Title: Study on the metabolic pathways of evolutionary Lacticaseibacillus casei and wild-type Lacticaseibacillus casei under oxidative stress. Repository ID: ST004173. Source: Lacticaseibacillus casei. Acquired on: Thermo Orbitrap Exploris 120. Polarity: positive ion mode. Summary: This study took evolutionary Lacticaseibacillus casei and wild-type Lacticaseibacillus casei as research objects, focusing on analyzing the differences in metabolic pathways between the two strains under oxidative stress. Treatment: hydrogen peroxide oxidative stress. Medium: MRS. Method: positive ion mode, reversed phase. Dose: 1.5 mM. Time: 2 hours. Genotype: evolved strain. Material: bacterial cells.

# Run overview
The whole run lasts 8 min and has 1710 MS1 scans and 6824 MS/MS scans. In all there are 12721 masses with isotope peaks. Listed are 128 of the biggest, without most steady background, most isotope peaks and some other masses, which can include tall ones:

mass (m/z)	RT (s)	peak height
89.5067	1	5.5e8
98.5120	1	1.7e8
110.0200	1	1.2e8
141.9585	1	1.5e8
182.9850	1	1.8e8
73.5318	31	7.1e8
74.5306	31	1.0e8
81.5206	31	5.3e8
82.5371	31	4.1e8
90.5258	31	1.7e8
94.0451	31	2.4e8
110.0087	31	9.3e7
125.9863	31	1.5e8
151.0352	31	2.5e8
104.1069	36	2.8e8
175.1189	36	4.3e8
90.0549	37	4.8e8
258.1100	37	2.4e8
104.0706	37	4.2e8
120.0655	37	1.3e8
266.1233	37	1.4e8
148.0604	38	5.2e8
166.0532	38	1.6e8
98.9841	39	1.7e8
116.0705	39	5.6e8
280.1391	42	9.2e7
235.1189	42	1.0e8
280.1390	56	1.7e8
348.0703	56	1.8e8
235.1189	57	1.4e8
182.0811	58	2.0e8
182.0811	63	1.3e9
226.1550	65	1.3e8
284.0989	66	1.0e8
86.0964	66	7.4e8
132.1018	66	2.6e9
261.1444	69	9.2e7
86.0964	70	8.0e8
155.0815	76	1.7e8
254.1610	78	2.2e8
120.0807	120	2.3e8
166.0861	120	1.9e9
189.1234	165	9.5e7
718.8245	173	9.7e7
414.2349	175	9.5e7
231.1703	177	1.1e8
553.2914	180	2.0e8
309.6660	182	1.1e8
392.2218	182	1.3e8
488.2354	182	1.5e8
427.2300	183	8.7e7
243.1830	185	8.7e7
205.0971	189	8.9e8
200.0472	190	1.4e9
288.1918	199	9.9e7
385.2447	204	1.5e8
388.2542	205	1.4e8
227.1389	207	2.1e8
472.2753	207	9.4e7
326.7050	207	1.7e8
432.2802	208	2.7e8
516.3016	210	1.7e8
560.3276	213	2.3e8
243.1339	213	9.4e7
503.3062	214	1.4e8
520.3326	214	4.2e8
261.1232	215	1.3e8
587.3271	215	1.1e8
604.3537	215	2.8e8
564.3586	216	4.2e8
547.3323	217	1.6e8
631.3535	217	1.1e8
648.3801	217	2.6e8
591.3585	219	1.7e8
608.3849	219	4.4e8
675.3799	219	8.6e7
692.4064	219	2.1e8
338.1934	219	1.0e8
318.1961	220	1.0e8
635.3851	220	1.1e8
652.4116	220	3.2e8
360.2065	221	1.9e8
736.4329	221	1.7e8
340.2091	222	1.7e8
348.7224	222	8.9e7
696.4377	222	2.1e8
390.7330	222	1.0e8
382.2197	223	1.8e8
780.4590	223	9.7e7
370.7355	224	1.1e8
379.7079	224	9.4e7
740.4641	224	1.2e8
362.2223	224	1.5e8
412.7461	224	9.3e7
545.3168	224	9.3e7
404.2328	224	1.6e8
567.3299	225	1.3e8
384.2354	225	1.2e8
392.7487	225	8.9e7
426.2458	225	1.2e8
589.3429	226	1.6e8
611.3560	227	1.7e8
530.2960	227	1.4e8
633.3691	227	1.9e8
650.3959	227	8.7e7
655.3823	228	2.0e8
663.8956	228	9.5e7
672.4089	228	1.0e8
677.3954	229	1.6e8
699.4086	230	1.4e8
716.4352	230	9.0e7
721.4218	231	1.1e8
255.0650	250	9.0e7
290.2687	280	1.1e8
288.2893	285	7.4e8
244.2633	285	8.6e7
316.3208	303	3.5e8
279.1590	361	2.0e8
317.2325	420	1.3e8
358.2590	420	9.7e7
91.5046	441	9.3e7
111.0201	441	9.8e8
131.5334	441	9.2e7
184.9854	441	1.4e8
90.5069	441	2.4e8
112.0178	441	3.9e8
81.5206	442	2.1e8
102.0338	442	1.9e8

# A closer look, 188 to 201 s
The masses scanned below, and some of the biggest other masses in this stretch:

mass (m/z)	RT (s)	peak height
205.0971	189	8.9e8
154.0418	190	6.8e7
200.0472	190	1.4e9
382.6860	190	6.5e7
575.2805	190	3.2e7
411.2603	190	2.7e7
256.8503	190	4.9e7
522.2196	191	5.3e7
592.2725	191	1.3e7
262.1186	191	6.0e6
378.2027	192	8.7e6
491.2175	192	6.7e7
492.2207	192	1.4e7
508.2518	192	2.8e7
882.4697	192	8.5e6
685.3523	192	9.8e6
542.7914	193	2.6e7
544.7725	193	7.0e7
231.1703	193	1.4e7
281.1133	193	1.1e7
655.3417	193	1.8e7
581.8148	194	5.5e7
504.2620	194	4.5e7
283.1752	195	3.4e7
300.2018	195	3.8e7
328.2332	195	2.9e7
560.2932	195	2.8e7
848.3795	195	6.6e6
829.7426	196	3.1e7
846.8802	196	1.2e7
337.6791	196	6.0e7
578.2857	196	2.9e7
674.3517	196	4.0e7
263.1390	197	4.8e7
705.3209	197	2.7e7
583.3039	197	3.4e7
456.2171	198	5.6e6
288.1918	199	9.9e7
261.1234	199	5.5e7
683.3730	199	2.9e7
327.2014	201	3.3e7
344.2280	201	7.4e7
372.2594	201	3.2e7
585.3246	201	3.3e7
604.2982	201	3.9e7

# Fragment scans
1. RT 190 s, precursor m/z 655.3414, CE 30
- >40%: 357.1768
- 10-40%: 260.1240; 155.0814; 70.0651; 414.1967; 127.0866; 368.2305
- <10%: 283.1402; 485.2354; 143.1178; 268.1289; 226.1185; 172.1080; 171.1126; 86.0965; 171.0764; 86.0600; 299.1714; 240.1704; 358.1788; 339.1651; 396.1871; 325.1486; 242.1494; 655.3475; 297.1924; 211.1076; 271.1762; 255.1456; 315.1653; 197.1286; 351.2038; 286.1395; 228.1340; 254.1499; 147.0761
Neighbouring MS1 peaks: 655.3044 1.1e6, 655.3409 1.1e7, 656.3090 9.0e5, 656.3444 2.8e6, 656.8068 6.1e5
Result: Best ion formula, uncertain: C28H47N8O10+. Confidence 0.58.
Annotated peaks:
- 70.0651 C4H8N+
- 86.0600 C4H8NO+
- 86.0965 C5H12N+
- 127.0866 C6H11N2O+
- 143.1178 C7H15N2O+
- 155.0814 C7H11N2O2+
- 171.0764 C7H11N2O3+
- 171.1126 C8H15N2O2+
- 172.1080 C7H14N3O2+
- 226.1185 C10H16N3O3+
- 260.1240 C10H18N3O5+
- 268.1289 C12H18N3O4+
- 283.1402 C12H19N4O4+
- 357.1768 C15H25N4O6+
- 368.2305 C19H32N2O5+•
- 485.2354 C20H33N6O8+
- 655.3475 precursor

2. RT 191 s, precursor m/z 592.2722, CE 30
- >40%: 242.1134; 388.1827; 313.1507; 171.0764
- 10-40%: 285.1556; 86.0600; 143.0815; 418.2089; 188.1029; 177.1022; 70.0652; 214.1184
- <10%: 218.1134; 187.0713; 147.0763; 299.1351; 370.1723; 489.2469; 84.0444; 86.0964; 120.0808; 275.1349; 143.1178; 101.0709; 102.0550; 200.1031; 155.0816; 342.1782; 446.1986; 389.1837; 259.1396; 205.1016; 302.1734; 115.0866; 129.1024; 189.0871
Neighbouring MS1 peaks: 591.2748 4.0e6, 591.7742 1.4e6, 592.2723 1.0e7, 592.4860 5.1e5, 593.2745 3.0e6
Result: Likely formula C26H37N7O9 ([M+H]+, ion C26H38N7O9+). Confidence 0.81.
Annotated peaks:
- 70.0652 C4H8N+
- 84.0444 C4H6NO+
- 86.0600 C4H8NO+
- 86.0964 C5H12N+
- 101.0709 C4H9N2O+
- 102.0550 C4H8NO2+
- 120.0808 C8H10N+
- 143.0815 C6H11N2O2+
- 143.1178 C7H15N2O+
- 147.0763 C5H11N2O3+
- 171.0764 C7H11N2O3+
- 177.1022 C10H13N2O+
- 187.0713 C7H11N2O4+
- 188.1029 C7H14N3O3+
- 214.1184 C9H16N3O3+
- 218.1134 C8H16N3O4+
- 242.1134 C10H16N3O4+
- 275.1349 C10H19N4O5+
- 285.1556 C12H21N4O4+
- 299.1351 C12H19N4O5+
- 313.1507 C13H21N4O5+
- 370.1723 C15H24N5O6+
- 388.1827 C15H26N5O7+
- 418.2089 C20H28N5O5+
Chance of each structure for C26H37N7O9 [M+H]+:
- 0.15 CC(NC(=O)CNC(=O)C1CC(O)CN1C(=O)C(Cc1ccccc1)NC(=O)CN)C(=O)NC(C)C(=O)NCC(=O)O (in silico)
- 0.85 other

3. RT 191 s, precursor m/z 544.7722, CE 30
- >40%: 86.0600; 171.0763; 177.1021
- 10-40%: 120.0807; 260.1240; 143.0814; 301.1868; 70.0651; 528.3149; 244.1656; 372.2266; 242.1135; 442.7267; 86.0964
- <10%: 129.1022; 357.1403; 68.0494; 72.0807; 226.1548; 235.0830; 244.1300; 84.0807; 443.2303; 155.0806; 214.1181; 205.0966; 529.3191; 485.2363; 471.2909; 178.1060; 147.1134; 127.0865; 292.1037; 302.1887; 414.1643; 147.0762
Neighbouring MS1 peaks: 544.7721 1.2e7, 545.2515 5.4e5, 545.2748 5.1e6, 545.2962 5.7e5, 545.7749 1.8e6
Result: Reads as multiply charged ion. This ion alone may not settle the call. Confidence 0.90.

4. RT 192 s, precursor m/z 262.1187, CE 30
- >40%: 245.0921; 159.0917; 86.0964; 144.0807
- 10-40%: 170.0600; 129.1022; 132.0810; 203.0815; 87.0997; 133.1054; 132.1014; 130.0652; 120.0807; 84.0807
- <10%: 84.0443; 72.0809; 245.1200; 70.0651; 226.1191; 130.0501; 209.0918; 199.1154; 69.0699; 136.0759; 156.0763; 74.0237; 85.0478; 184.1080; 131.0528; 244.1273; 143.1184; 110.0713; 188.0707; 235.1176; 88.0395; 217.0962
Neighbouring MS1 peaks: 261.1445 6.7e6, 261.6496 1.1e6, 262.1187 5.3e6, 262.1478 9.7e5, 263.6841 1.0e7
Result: C13H15N3O3, [M+H]+: Trp-gly or an isomer (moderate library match). NC(Cc1c[nH]c2ccccc12)C(=O)NCC(=O)O.
Annotated peaks:
- 74.0237 C2H4NO2+
- 130.0652 C9H8N+
- 132.0810 C9H10N+
- 144.0807 C10H10N+
- 159.0917 C10H11N2+
- 170.0600 C11H8NO+ loss of C2H8N2O2
- 203.0815 C11H11N2O2+ loss of C2H5NO
- 245.0921 C13H13N2O3+ loss of NH3

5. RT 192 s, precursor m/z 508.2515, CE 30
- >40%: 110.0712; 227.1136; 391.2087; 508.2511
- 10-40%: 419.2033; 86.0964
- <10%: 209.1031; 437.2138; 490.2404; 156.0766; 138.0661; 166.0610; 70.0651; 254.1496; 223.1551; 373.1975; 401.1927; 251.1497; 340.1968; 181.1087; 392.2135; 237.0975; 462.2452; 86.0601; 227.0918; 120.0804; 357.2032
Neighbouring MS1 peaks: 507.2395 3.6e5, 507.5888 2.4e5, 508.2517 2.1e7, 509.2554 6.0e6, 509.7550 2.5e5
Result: Likely formula C22H33N7O7 ([M+H]+, ion C22H34N7O7+). Confidence 0.88. Class: Polypeptides.
Annotated peaks:
- 86.0964 C5H12N+
- 110.0712 C5H8N3+
- 209.1031 C9H13N4O2+
- 227.1136 C9H15N4O3+
- 391.2087 C18H27N6O4+
- 419.2033 C19H27N6O5+ loss of C3H7NO2
- 437.2138 C19H29N6O6+ loss of C3H5NO
- 490.2404 C22H32N7O6+ loss of H2O
- 508.2511 precursor
Chance of each structure for C22H33N7O7 [M+H]+:
- 0.12 CC(C)CC(NC(=O)CNC(=O)C1CCC(=O)N1)C(=O)NC(Cc1cnc[nH]1)C(=O)NC(C)C(=O)O (in silico)
- 0.07 CCC(C)C(NC(=O)CNC(=O)C1CCC(=O)N1)C(=O)NC(Cc1cnc[nH]1)C(=O)NC(C)C(=O)O (in silico)
- 0.81 other

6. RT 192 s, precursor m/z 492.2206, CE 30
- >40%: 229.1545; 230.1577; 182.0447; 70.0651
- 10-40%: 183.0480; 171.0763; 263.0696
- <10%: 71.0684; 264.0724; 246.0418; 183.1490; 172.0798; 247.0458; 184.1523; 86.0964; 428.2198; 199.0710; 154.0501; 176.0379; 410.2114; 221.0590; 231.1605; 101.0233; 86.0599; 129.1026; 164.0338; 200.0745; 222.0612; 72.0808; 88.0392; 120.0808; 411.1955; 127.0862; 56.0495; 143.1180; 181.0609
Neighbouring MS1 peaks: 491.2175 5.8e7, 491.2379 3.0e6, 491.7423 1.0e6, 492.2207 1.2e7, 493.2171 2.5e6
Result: Best ion formula, uncertain: C20H35N4O8S+. The selected precursor is its M+1 isotope peak. Confidence 0.55.

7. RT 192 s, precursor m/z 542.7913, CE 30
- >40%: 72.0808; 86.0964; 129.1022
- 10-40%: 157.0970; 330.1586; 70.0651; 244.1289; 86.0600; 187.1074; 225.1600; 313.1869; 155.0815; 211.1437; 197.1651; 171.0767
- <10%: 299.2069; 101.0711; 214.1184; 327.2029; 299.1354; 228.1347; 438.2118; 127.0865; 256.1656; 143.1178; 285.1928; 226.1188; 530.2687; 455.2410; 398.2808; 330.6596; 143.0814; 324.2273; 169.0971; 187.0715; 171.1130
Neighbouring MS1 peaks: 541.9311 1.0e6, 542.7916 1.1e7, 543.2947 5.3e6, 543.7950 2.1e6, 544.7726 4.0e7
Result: Reads as multiply charged ion. This ion alone may not settle the call. Confidence 0.90.

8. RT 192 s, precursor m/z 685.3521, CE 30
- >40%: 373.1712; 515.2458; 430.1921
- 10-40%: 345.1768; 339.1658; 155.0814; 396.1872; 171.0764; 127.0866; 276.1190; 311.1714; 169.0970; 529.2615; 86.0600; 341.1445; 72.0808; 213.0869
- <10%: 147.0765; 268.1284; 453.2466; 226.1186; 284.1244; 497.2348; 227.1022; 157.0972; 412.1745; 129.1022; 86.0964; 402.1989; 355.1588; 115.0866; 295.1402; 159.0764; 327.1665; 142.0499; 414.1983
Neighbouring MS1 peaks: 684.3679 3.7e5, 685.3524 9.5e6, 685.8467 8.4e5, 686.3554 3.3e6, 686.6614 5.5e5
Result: Best ion formula, uncertain: C29H49N8O11+. This ion alone may not settle the call. Confidence 0.77.
Annotated peaks:
- 72.0808 C4H10N+
- 86.0600 C4H8NO+
- 86.0964 C5H12N+
- 115.0866 C5H11N2O+
- 127.0866 C6H11N2O+
- 129.1022 C6H13N2O+
- 142.0499 C6H8NO3+
- 147.0765 C5H11N2O3+
- 155.0814 C7H11N2O2+
- 157.0972 C7H13N2O2+
- 159.0764 C6H11N2O3+
- 169.0970 C8H13N2O2+
- 171.0764 C7H11N2O3+
- 213.0869 C9H13N2O4+
- 226.1186 C10H16N3O3+
- 227.1022 C10H15N2O4+
- 268.1284 C12H18N3O4+
- 276.1190 C10H18N3O6+
- 295.1402 C13H19N4O4+
- 311.1714 C14H23N4O4+
- 339.1658 C15H23N4O5+
- 345.1768 C14H25N4O6+
- 402.1989 C16H28N5O7+
- 430.1921 C17H28N5O8+
- 497.2348 C21H33N6O8+
- 515.2458 C21H35N6O9+
- 529.2615 C22H37N6O9+

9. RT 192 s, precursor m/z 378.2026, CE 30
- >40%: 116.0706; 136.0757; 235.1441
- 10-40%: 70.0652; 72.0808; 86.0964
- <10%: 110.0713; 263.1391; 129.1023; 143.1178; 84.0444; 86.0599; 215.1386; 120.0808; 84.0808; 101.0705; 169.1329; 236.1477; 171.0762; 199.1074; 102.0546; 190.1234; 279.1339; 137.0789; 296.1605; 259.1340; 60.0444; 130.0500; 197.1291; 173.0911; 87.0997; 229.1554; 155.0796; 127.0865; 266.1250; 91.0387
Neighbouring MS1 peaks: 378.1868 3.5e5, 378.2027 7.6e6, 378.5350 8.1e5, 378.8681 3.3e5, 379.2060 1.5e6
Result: Likely formula C19H27N3O5 ([M+H]+, ion C19H28N3O5+). Confidence 0.98. Class: Carboxylic acids and derivatives.
Annotated peaks:
- 70.0652 C4H8N+
- 72.0808 C4H10N+
- 86.0964 C5H12N+
- 110.0713 C5H8N3+
- 116.0706 C5H10NO2+
- 129.1023 C6H13N2O+
- 136.0757 C8H10NO+
- 143.1178 C7H15N2O+
- 235.1441 C13H19N2O2+
- 263.1391 C14H19N2O3+
Chance of each structure for C19H27N3O5 [M+H]+:
- 0.27 Val-Tyr-Pro, CC(C)C(N)C(=O)NC(Cc1ccc(O)cc1)C(=O)N1CCCC1C(=O)O
- 0.20 Tyr-Val-Pro, CC(C)C(NC(=O)C(N)Cc1ccc(O)cc1)C(=O)N1CCCC1C(=O)O
- 0.53 other

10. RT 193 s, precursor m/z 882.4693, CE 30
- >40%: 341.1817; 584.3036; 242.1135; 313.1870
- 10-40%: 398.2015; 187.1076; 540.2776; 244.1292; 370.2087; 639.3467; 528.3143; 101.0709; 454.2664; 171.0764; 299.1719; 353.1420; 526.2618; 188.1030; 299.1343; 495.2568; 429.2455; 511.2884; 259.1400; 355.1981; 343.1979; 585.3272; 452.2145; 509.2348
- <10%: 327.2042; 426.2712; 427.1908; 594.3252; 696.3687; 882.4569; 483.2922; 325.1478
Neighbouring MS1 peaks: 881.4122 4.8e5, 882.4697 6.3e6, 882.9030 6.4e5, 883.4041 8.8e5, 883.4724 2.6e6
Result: By mass alone: 171.0764 C7H11N2O3+, 101.0709 C4H9N2O+. No confident formula. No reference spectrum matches.

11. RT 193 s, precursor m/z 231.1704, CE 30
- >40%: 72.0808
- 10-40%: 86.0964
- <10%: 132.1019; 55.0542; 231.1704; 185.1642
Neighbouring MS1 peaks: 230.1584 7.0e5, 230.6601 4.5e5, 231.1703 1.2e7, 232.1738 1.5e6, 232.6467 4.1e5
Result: Likely formula C11H22N2O3 ([M+H]+, ion C11H23N2O3+). Confidence 1.00.
Annotated peaks:
- 72.0808 C4H10N+
- 86.0964 C5H12N+
- 132.1019 C6H14NO2+ loss of C5H9NO
- 231.1704 precursor
Chance of each structure for C11H22N2O3 [M+H]+:
- 0.08 Valylleucine, CC(C)CC(NC(=O)C(N)C(C)C)C(=O)O
- 0.05 ValylIsoleucine, CCC(C)C(NC(=O)C(N)C(C)C)C(=O)O
- 0.87 other

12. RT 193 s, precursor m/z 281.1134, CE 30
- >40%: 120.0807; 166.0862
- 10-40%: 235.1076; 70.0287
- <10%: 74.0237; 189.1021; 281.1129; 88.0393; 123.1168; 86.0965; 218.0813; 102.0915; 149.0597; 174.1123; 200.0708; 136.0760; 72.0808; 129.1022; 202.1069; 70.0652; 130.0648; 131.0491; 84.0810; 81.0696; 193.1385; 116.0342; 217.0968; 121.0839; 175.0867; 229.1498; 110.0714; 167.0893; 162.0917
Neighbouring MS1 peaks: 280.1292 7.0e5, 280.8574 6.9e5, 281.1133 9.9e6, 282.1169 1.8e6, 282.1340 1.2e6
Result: [M+H]+ of C13H16N2O5; best candidate, uncertain: beta-aspartyl-phenylalanine, NC(CC(=O)NC(Cc1ccccc1)C(=O)O)C(=O)O. Confidence 0.61.
Annotated peaks:
- 70.0287 C3H4NO+
- 74.0237 C2H4NO2+
- 88.0393 C3H6NO2+
- 120.0807 C8H10N+
- 123.1168 C9H15+
- 166.0862 C9H12NO2+
- 189.1021 C11H13N2O+ loss of C2H4O4
- 235.1076 C12H15N2O3+ loss of CH2O2
- 281.1129 precursor
Chance of each structure for C13H16N2O5 [M+H]+:
- 0.61 beta-aspartyl-phenylalanine, NC(CC(=O)NC(Cc1ccccc1)C(=O)O)C(=O)O
- 0.05 Asp-Phe, NC(CC(=O)O)C(=O)NC(Cc1ccccc1)C(=O)O
- 0.34 other

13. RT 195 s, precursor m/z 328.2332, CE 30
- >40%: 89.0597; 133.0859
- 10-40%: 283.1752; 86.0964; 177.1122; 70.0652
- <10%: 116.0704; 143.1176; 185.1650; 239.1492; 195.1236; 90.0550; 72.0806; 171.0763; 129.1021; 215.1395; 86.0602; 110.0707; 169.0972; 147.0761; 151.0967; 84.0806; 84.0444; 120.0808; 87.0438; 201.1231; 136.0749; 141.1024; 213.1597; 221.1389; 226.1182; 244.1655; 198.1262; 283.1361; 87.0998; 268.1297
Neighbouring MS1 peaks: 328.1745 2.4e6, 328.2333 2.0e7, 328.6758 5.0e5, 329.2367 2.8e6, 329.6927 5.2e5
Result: Best ion formula, uncertain: C14H34NO7+. A better scan would help confirm this. Confidence 0.88.
Annotated peaks:
- 89.0597 C4H9O2+
- 133.0859 C6H13O3+
- 177.1122 C8H17O4+
- 195.1236 C8H19O5+
- 239.1492 C10H23O6+ loss of C4H11NO
- 283.1752 C12H27O7+ loss of C2H7N

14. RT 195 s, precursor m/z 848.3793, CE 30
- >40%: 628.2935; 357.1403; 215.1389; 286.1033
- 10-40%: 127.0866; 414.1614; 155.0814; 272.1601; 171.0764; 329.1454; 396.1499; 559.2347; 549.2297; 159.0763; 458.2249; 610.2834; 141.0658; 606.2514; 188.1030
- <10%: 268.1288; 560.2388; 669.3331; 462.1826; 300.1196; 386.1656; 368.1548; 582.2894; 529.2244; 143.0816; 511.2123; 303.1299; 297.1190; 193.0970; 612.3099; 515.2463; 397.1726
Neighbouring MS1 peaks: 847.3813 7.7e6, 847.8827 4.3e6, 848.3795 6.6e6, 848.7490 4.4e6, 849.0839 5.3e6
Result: By mass alone: 171.0764 C7H11N2O3+, 159.0763 C6H11N2O3+, 155.0814 C7H11N2O2+, 143.0816 C6H11N2O2+, 141.0658 C6H9N2O2+, 127.0866 C6H11N2O+. No confident formula. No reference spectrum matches. The spectrum may be mixed.

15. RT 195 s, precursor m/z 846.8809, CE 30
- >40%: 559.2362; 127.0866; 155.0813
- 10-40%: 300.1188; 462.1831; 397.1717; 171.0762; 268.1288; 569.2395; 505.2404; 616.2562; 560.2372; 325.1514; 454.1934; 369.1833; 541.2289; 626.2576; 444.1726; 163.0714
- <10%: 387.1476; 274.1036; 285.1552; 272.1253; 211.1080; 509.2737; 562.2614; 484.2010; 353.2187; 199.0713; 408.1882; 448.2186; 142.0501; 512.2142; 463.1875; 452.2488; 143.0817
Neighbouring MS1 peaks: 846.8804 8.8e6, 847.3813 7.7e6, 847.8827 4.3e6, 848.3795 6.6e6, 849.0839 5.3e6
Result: By mass alone: 171.0762 C7H11N2O3+, 155.0813 C7H11N2O2+, 143.0817 C6H11N2O2+, 142.0501 C6H8NO3+, 127.0866 C6H11N2O+. No confident formula. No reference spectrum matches.

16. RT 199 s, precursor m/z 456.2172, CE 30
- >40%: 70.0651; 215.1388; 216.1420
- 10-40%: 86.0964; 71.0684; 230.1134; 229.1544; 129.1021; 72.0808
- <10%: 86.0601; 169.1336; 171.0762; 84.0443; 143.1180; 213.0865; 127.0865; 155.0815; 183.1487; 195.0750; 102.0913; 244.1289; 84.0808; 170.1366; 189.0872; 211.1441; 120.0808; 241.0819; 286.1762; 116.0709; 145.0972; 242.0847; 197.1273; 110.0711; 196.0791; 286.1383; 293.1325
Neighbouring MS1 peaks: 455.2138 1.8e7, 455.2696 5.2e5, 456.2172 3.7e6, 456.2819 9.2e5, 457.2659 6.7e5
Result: The ion is C20H31N4O8+. The selected precursor is its M+1 isotope peak. Confidence 0.94.

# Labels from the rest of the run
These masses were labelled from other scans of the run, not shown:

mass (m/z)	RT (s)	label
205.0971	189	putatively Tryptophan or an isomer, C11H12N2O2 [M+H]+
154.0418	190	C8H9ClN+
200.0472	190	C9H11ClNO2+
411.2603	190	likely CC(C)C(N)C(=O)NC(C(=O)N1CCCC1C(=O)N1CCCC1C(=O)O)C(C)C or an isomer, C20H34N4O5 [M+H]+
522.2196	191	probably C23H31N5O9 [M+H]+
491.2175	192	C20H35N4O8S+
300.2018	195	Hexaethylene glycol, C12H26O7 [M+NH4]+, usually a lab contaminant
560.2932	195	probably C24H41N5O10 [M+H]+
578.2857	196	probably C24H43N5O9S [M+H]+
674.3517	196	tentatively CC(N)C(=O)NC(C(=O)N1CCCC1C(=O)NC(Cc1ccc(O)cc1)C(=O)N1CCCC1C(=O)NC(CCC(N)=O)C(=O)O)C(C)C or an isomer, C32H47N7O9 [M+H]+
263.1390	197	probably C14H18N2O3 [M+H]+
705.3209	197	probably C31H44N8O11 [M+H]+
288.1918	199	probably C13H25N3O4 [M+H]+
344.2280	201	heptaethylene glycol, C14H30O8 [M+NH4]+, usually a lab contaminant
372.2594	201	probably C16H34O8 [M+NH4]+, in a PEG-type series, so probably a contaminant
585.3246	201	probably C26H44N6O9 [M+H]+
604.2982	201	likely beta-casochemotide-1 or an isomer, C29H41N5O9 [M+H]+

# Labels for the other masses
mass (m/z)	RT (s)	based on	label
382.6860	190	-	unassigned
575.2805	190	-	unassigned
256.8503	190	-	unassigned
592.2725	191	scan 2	probably C26H37N7O9 [M+H]+
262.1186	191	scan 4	tentatively Trp-gly or an isomer, C13H15N3O3 [M+H]+
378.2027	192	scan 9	probably C19H27N3O5 [M+H]+
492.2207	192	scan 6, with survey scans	probably an isotope peak of 491.2175
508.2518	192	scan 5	probably C22H33N7O7 [M+H]+
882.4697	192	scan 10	unassigned
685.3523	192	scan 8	tentatively C29H49N8O11+
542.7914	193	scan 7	probably a multiply charged ion
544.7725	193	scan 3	probably a multiply charged ion
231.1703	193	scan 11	probably C11H22N2O3 [M+H]+
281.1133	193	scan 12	tentatively beta-aspartyl-phenylalanine, C13H16N2O5 [M+H]+
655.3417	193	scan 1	tentatively C28H47N8O10+
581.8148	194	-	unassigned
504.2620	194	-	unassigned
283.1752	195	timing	probably [M+H]+ of the molecule that gives 300.2018 (Hexaethylene glycol), usually a lab contaminant
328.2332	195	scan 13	tentatively C14H34NO7+, in a PEG-type series, so probably a contaminant
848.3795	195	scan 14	unassigned
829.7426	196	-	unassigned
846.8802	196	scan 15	unassigned
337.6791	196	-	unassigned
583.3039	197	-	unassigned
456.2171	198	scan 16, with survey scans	probably an isotope peak of 455.2137
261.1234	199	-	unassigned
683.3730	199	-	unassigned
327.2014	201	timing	probably [M+H]+ of the molecule that gives 344.2280 (heptaethylene glycol), usually a lab contaminant

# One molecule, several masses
- At 195 s, 2 masses probably come from one molecule, Hexaethylene glycol (C12H26O7), usually a lab contaminant: 300.2018 [M+NH4]+ and 283.1752 [M+H]+.
- At 201 s, 2 masses probably come from one molecule, heptaethylene glycol (C14H30O8), usually a lab contaminant: 344.2280 [M+NH4]+ and 327.2014 [M+H]+.